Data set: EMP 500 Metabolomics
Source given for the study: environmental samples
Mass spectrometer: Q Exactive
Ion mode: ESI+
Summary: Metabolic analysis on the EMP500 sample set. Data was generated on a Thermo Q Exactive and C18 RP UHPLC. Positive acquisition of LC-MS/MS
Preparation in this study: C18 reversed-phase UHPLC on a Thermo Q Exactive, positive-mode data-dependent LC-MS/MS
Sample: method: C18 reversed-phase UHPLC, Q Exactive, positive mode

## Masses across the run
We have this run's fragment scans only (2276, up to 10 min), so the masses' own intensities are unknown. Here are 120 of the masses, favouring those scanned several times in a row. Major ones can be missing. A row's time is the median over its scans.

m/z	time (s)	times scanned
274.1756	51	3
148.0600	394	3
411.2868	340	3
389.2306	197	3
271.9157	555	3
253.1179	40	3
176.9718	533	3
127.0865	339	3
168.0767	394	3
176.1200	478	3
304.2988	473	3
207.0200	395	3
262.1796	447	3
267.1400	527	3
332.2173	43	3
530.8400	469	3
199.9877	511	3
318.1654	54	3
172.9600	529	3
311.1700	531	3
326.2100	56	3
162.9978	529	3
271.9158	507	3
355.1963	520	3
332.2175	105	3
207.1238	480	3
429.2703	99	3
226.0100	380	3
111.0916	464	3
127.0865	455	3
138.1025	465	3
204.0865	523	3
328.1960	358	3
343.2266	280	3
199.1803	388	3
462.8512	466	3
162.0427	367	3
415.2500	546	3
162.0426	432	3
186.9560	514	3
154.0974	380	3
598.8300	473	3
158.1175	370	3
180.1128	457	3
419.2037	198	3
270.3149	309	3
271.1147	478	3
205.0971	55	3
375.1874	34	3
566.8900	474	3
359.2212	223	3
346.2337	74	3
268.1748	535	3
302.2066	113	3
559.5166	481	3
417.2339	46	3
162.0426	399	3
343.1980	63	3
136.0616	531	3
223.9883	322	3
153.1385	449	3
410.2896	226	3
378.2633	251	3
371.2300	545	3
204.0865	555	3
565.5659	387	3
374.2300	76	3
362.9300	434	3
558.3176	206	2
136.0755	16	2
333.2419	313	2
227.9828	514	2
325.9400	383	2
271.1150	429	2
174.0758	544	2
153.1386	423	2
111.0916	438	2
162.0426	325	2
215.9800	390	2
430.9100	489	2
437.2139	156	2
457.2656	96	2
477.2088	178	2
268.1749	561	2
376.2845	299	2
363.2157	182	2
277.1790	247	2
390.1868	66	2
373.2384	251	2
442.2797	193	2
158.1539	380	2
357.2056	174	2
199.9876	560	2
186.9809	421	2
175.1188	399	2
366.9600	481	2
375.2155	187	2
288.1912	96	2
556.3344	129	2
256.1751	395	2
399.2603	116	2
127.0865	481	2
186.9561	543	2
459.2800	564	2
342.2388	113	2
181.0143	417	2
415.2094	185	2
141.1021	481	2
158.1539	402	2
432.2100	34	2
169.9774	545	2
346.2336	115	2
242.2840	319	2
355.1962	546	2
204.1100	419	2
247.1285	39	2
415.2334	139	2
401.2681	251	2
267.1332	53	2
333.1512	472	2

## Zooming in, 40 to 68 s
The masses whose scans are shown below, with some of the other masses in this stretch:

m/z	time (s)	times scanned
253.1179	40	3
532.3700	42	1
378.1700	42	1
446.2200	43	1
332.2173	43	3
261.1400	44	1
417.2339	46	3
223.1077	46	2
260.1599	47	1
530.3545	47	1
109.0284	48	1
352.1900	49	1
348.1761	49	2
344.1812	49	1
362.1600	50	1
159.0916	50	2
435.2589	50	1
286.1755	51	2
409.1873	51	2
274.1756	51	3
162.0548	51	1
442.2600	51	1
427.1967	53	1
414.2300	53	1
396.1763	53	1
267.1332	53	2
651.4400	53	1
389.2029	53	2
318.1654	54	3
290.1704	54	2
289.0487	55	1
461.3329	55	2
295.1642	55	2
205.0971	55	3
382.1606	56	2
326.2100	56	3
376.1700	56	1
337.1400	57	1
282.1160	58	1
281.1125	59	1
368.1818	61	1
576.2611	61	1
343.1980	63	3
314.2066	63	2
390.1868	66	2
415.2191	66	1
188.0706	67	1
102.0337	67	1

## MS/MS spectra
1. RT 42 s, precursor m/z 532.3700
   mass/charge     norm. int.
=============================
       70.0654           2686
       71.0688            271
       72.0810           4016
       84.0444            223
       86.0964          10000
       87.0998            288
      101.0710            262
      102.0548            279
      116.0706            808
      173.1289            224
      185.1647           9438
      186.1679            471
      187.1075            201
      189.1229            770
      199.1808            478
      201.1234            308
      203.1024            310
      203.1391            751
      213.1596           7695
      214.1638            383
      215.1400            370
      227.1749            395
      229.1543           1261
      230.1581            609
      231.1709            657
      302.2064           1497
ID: Low-mass fragments fit 116.0706 C5H10NO2+, 86.0964 C5H12N+, 72.0810 C4H10N+, 70.0654 C4H8N+. Often a marker: 86.0964 (leucine or isoleucine immonium), 70.0654 (proline immonium); isomers are possible. No formula scored well. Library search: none.

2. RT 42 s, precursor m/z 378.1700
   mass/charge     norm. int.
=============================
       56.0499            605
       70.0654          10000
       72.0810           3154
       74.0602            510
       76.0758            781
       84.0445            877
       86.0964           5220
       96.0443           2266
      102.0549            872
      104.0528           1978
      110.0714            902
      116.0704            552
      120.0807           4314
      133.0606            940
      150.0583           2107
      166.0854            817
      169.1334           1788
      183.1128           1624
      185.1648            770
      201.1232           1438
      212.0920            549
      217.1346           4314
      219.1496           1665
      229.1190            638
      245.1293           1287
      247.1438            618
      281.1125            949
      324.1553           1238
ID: Ion formula probably C15H28N3O6S+.
Peak formulas, by exact mass:
  56.0499: C3H6N+
  70.0654: C4H8N+
  72.0810: C4H10N+
  74.0602: C3H8NO+
  76.0758: C3H10NO+
  84.0445: C4H6NO+
  86.0964: C5H12N+
  96.0443: C5H6NO+
  102.0549: C4H8NO2+
  104.0528: C4H10NS+
  110.0714: C5H8N3+
  116.0704: C5H10NO2+
  120.0807: C8H10N+
  133.0606: C4H9N2O3+
  150.0583: C5H12NO2S+
  166.0854: C9H12NO2+
  169.1334: C9H17N2O+
  183.1128: C9H15N2O2+
  185.1648: C10H21N2O+
  201.1232: C9H17N2O3+
  212.0920: C10H14NO4+
  219.1496: C13H19N2O+
  229.1190: C10H17N2O4+
  245.1293: C14H17N2O2+
  247.1438: C14H19N2O2+
  281.1125: C13H17N2O5+
  324.1553: C15H22N3O5+

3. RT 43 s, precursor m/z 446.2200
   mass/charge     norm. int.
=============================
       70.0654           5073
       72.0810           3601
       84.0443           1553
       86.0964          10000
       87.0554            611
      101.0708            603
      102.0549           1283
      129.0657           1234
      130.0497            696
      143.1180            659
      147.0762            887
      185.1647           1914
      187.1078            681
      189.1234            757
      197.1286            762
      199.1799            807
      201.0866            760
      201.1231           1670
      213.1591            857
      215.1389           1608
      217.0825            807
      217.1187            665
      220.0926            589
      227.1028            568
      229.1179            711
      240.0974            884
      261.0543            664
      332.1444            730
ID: Low-mass fragments fit 147.0762 C5H11N2O3+, 143.1180 C7H15N2O+, 130.0497 C5H8NO3+, 129.0657 C5H9N2O2+, 102.0549 C4H8NO2+, 101.0708 C4H9N2O+, 87.0554 C3H7N2O+, 86.0964 C5H12N+, 84.0443 C4H6NO+, 72.0810 C4H10N+, 70.0654 C4H8N+. Often a marker: 86.0964 (leucine or isoleucine immonium), 84.0443 (glutamate or glutamine fragment), 70.0654 (proline immonium); isomers are possible. No formula scored well. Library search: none.

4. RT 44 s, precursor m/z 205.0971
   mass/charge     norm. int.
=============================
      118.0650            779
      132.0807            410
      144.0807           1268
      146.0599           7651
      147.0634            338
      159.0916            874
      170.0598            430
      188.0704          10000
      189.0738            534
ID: [M+H]+ of Tryptophan (C11H12N2O2); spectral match. NC(Cc1c[nH]c2ccccc12)C(=O)O Ambiguous: O=C(O)CNCc1c[nH]c2ccccc12 fits too.
Peak formulas, by exact mass:
  118.0650: C8H8N+ loss of C3H5NO2
  132.0807: C9H10N+ loss of C2H3NO2
  144.0807: C10H10N+ loss of CH3NO2
  146.0599: C9H8NO+ loss of C2H5NO
  159.0916: C10H11N2+ loss of CH2O2
  170.0598: C11H8NO+ loss of H2O + NH3
  188.0704: C11H10NO2+ loss of NH3

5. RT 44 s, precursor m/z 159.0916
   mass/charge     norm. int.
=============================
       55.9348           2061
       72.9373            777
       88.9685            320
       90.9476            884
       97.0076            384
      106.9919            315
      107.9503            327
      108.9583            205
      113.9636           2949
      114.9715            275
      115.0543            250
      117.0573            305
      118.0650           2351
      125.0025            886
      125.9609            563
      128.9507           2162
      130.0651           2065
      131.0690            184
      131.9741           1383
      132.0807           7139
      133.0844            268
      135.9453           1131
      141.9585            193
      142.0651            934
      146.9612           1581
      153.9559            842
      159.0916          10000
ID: Ion formula C10H11N2+; adduct and structure open.

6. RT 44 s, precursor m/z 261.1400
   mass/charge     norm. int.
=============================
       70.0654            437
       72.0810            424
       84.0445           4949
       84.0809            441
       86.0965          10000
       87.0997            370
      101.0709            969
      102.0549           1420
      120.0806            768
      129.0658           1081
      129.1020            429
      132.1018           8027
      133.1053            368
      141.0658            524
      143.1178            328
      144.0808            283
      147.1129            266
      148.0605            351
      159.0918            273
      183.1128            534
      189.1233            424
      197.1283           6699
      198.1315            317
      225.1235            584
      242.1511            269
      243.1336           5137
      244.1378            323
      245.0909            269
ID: Low-mass fragments fit 132.1018 C6H14NO2+, 120.0806 C8H10N+, 84.0445 C4H6NO+. Often a marker: 84.0445 (glutamate or glutamine fragment); isomers are possible. No formula scored well. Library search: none.

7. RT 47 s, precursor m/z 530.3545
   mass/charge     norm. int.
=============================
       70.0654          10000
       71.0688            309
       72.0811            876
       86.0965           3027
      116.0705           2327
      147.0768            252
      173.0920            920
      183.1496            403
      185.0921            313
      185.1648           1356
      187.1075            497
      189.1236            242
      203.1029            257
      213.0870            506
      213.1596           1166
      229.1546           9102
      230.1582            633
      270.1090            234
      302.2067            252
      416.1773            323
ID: Low-mass fragments fit 173.0920 C7H13N2O3+, 116.0705 C5H10NO2+, 86.0965 C5H12N+, 72.0811 C4H10N+, 70.0654 C4H8N+. Often a marker: 86.0965 (leucine or isoleucine immonium), 70.0654 (proline immonium); isomers are possible. No formula scored well. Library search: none.

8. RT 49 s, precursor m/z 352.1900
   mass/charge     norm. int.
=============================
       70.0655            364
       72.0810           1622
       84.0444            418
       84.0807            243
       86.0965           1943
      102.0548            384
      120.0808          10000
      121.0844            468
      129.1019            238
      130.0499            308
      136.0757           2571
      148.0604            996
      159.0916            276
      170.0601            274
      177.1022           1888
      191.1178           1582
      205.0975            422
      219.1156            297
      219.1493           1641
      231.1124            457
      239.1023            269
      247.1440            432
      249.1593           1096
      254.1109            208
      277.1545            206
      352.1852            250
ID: Low-mass fragments fit 148.0604 C5H10NO4+, 136.0757 C8H10NO+, 120.0808 C8H10N+, 86.0965 C5H12N+, 72.0810 C4H10N+. Often a marker: 136.0757 (tyrosine immonium), 120.0808 (phenylalanine immonium), 86.0965 (leucine or isoleucine immonium); isomers are possible. Ranked ion formulas (unconfirmed): C14H30N3O5S+, score 0.15. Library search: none.

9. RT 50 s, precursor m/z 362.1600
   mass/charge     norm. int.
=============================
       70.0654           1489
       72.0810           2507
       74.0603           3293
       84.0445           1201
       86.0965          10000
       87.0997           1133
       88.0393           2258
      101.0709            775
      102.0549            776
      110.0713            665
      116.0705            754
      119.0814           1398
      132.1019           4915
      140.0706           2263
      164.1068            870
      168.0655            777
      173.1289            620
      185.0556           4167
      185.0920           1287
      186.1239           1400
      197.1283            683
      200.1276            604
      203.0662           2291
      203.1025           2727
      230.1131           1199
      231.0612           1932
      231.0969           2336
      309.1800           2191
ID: Ion formula probably C19H24NO6+.
Peak formulas, by exact mass:
  70.0654: C4H8N+
  72.0810: C4H10N+
  74.0603: C3H8NO+
  84.0445: C4H6NO+
  86.0965: C5H12N+
  88.0393: C3H6NO2+
  102.0549: C4H8NO2+
  116.0705: C5H10NO2+
  132.1019: C6H14NO2+
  140.0706: C7H10NO2+
  164.1068: C10H14NO+
  168.0655: C8H10NO3+
  200.1276: C10H18NO3+

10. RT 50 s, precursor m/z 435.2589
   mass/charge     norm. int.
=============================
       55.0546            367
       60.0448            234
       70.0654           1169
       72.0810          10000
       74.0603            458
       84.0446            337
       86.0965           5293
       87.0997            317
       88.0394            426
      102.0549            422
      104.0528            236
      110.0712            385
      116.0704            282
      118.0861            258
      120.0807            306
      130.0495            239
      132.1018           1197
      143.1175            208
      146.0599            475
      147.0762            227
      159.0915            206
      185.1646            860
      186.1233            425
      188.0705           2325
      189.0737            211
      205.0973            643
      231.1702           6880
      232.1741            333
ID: Ion formula probably C22H35N4O5+. The call may need more than this one scan.
Peak formulas, by exact mass:
  70.0654: C4H8N+
  72.0810: C4H10N+
  74.0603: C3H8NO+
  86.0965: C5H12N+
  88.0394: C3H6NO2+
  102.0549: C4H8NO2+
  132.1018: C6H14NO2+
  146.0599: C9H8NO+
  185.1646: C10H21N2O+
  186.1233: C8H16N3O2+
  188.0705: C11H10NO2+
  205.0973: C11H13N2O2+
  231.1702: C11H23N2O3+

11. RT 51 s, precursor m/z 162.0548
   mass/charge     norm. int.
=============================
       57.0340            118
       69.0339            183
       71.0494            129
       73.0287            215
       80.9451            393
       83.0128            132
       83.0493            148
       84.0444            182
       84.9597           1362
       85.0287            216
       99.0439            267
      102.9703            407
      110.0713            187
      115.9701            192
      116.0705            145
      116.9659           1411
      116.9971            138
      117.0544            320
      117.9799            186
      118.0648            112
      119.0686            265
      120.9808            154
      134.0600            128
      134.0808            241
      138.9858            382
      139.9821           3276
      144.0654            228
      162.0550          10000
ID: Probably not a sample metabolite as such: magnesium adduct ion, MgC3H12N3OS+.

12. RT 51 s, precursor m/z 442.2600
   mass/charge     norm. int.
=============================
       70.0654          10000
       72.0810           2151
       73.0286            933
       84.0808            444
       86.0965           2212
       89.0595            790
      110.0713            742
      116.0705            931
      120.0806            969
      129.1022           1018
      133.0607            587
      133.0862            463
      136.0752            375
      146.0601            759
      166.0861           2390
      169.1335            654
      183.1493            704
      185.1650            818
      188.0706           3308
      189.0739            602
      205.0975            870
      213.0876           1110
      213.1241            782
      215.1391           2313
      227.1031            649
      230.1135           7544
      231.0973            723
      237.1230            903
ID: Low-mass fragments fit 169.1335 C9H17N2O+, 129.1022 C6H13N2O+, 120.0806 C8H10N+, 116.0705 C5H10NO2+, 110.0713 C5H8N3+, 89.0595 C4H9O2+, 86.0965 C5H12N+, 73.0286 C3H5O2+, 72.0810 C4H10N+, 70.0654 C4H8N+. Often a marker: 86.0965 (leucine or isoleucine immonium), 70.0654 (proline immonium); isomers are possible. No formula scored well. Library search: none.

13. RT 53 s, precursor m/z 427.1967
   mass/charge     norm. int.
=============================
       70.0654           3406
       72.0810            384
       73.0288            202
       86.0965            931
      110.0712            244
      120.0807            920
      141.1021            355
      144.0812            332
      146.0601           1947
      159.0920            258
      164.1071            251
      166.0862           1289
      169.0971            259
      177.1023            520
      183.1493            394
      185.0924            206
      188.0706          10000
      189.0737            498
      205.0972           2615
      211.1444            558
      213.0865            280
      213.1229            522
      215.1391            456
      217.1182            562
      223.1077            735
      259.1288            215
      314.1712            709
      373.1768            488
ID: Ranked ion formulas (unconfirmed): C22H27N4O5+, score 0.60. If right, neutral C22H26N4O5, [M+H]+. If C22H27N4O5+: fragment formulas: 373.1768 C20H25N2O5+, 223.1077 C11H15N2O3+, 217.1182 C9H17N2O4+, 215.1391 C10H19N2O3+, 213.1229 C10H17N2O3+, 211.1444 C11H19N2O2+, 205.0972 C11H13N2O2+, 188.0706 C11H10NO2+, 177.1023 C10H13N2O+, 166.0862 C9H12NO2+, 146.0601 C9H8NO+, 120.0807 C8H10N+, 86.0965 C5H12N+, 70.0654 C4H8N+. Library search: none.

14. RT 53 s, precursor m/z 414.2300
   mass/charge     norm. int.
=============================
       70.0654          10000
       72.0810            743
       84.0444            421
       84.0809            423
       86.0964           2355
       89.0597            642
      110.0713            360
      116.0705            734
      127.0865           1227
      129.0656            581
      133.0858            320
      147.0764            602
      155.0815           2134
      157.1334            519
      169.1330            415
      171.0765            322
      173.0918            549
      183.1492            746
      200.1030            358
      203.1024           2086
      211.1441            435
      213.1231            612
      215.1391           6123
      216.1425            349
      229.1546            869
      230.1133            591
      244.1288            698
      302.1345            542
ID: Low-mass fragments fit 173.0918 C7H13N2O3+, 157.1334 C8H17N2O+, 155.0815 C7H11N2O2+, 147.0764 C5H11N2O3+, 129.0656 C5H9N2O2+, 127.0865 C6H11N2O+, 116.0705 C5H10NO2+, 89.0597 C4H9O2+, 86.0964 C5H12N+, 72.0810 C4H10N+, 70.0654 C4H8N+. Often a marker: 86.0964 (leucine or isoleucine immonium), 70.0654 (proline immonium); isomers are possible. No formula scored well. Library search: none.

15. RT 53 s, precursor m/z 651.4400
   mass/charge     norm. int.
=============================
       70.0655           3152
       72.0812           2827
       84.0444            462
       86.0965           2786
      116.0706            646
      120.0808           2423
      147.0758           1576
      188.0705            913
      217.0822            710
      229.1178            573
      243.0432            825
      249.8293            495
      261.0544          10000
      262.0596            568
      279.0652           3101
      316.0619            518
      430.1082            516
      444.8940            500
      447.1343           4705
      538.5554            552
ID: Low-mass fragments fit 147.0758 C5H11N2O3+, 120.0808 C8H10N+, 116.0706 C5H10NO2+, 86.0965 C5H12N+, 72.0812 C4H10N+, 70.0655 C4H8N+. Often a marker: 120.0808 (phenylalanine immonium), 86.0965 (leucine or isoleucine immonium), 70.0655 (proline immonium); isomers are possible. No formula scored well. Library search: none.

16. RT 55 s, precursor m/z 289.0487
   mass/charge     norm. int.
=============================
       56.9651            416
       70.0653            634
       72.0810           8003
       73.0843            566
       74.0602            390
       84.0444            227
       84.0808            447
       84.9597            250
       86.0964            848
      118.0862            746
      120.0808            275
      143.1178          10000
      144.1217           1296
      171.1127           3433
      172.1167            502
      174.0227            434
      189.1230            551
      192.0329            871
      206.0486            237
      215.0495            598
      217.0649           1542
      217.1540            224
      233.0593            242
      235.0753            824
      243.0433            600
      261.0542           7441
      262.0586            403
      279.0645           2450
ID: Precursor loses CO to 261.0542. Low-mass fragments fit 86.0964 C5H12N+, 72.0810 C4H10N+, 70.0653 C4H8N+. No formula scored well. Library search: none.

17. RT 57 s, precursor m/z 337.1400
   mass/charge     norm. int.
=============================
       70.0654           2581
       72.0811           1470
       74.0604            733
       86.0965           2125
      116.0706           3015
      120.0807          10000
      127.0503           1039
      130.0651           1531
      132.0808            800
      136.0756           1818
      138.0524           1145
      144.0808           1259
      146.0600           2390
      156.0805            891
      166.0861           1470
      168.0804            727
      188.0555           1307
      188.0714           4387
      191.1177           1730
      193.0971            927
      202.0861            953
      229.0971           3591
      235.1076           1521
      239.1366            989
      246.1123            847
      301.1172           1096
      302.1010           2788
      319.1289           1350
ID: C16H21N2O6+; most likely C16H20N2O6 as [M+H]+. No structure assigned. A better scan would help confirm this.
Peak formulas, by exact mass:
  70.0654: C4H8N+
  72.0811: C4H10N+
  74.0604: C3H8NO+
  86.0965: C5H12N+
  116.0706: C5H10NO2+
  120.0807: C8H10N+
  127.0503: C5H7N2O2+
  130.0651: C9H8N+
  132.0808: C9H10N+
  136.0756: C8H10NO+
  144.0808: C10H10N+
  146.0600: C9H8NO+
  156.0805: C11H10N+
  166.0861: C9H12NO2+
  168.0804: C12H10N+
  188.0555: C7H10NO5+
  188.0714: C11H10NO2+
  191.1177: C11H15N2O+
  193.0971: C10H13N2O2+
  202.0861: C12H12NO2+
  229.0971: C13H13N2O2+
  235.1076: C12H15N2O3+
  246.1123: C14H16NO3+ loss of C2H5NO3
  301.1172: C16H17N2O4+ loss of 2 H2O
  302.1010: C16H16NO5+ loss of H2O + NH3
  319.1289: C16H19N2O5+ loss of H2O

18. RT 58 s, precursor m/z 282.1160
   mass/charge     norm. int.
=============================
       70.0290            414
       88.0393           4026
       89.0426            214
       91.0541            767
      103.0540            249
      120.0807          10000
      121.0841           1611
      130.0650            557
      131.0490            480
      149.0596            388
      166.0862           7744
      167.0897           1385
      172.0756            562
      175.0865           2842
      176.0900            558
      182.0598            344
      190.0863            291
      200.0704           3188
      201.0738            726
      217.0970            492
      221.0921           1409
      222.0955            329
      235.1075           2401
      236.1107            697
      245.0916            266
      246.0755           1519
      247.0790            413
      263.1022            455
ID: Low-mass fragments fit 130.0650 C9H8N+, 120.0807 C8H10N+, 91.0541 C7H7+, 88.0393 C3H6NO2+. Often a marker: 120.0807 (phenylalanine immonium); isomers are possible. Ranked ion formulas (unconfirmed): C14H20NO3S+, score 0.13. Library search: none.

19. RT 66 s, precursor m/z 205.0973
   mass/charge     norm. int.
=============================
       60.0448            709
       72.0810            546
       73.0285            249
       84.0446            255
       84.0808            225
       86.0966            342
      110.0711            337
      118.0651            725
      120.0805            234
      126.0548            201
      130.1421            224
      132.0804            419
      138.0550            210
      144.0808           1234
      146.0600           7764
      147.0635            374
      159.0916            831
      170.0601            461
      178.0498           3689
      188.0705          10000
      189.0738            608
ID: Likely Tryptophan, NC(Cc1c[nH]c2ccccc12)C(=O)O (C11H12N2O2, [M+H]+).
Chance of each structure for C11H12N2O2 [M+H]+:
  0.87 Tryptophan, NC(Cc1c[nH]c2ccccc12)C(=O)O
  0.13 something else
Peak formulas, by exact mass:
  60.0448: C2H6NO+
  118.0651: C8H8N+ loss of C3H5NO2
  132.0804: C9H10N+ loss of C2H3NO2
  144.0808: C10H10N+ loss of CH3NO2
  146.0600: C9H8NO+ loss of C2H5NO
  159.0916: C10H11N2+ tryptophan immonium
  170.0601: C11H8NO+ loss of H2O + NH3
  188.0705: C11H10NO2+ loss of NH3

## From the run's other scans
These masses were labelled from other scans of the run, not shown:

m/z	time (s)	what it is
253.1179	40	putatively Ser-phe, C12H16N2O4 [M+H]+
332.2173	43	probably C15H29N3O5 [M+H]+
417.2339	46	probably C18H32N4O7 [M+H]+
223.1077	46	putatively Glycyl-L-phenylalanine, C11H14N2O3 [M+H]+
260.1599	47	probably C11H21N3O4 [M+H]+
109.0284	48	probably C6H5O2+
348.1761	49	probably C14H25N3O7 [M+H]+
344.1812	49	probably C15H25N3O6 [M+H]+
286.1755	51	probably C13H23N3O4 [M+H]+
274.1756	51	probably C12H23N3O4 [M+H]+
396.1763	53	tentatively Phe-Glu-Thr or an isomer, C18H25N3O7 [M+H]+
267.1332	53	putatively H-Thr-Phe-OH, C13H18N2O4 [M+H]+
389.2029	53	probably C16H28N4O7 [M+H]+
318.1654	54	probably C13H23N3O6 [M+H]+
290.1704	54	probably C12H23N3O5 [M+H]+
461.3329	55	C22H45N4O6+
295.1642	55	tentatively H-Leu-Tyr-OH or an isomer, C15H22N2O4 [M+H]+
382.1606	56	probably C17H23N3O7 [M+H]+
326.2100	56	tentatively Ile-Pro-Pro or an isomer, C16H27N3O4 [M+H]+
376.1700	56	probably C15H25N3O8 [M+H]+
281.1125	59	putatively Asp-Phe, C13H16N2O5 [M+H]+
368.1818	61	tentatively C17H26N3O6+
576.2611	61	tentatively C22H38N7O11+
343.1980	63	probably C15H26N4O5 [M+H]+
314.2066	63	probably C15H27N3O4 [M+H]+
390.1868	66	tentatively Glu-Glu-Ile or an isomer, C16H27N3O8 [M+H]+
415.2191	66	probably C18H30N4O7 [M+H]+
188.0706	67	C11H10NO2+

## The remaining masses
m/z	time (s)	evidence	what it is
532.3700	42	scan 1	unassigned
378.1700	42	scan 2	tentatively C15H28N3O6S+
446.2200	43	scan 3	unassigned
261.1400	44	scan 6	unassigned
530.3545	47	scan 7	unassigned
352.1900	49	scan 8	unassigned
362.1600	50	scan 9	tentatively C19H24NO6+
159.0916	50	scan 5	probably C10H11N2+
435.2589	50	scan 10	tentatively C22H35N4O5+
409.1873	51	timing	probably [2M+H]+ of the molecule that gives 205.0971 (putatively Tryptophan or an isomer)
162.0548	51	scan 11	probably a magnesium adduct ion
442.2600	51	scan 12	unassigned
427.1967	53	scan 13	unassigned
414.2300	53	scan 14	unassigned
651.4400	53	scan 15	unassigned
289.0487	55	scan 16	unassigned
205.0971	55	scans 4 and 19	putatively Tryptophan or an isomer, C11H12N2O2 [M+H]+
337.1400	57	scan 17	probably C16H20N2O6 [M+H]+
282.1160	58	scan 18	unassigned
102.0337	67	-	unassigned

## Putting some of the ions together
- At 55 s, 2 masses probably come from one molecule, putatively Tryptophan or an isomer (C11H12N2O2): 205.0971 [M+H]+ and 409.1873 [2M+H]+.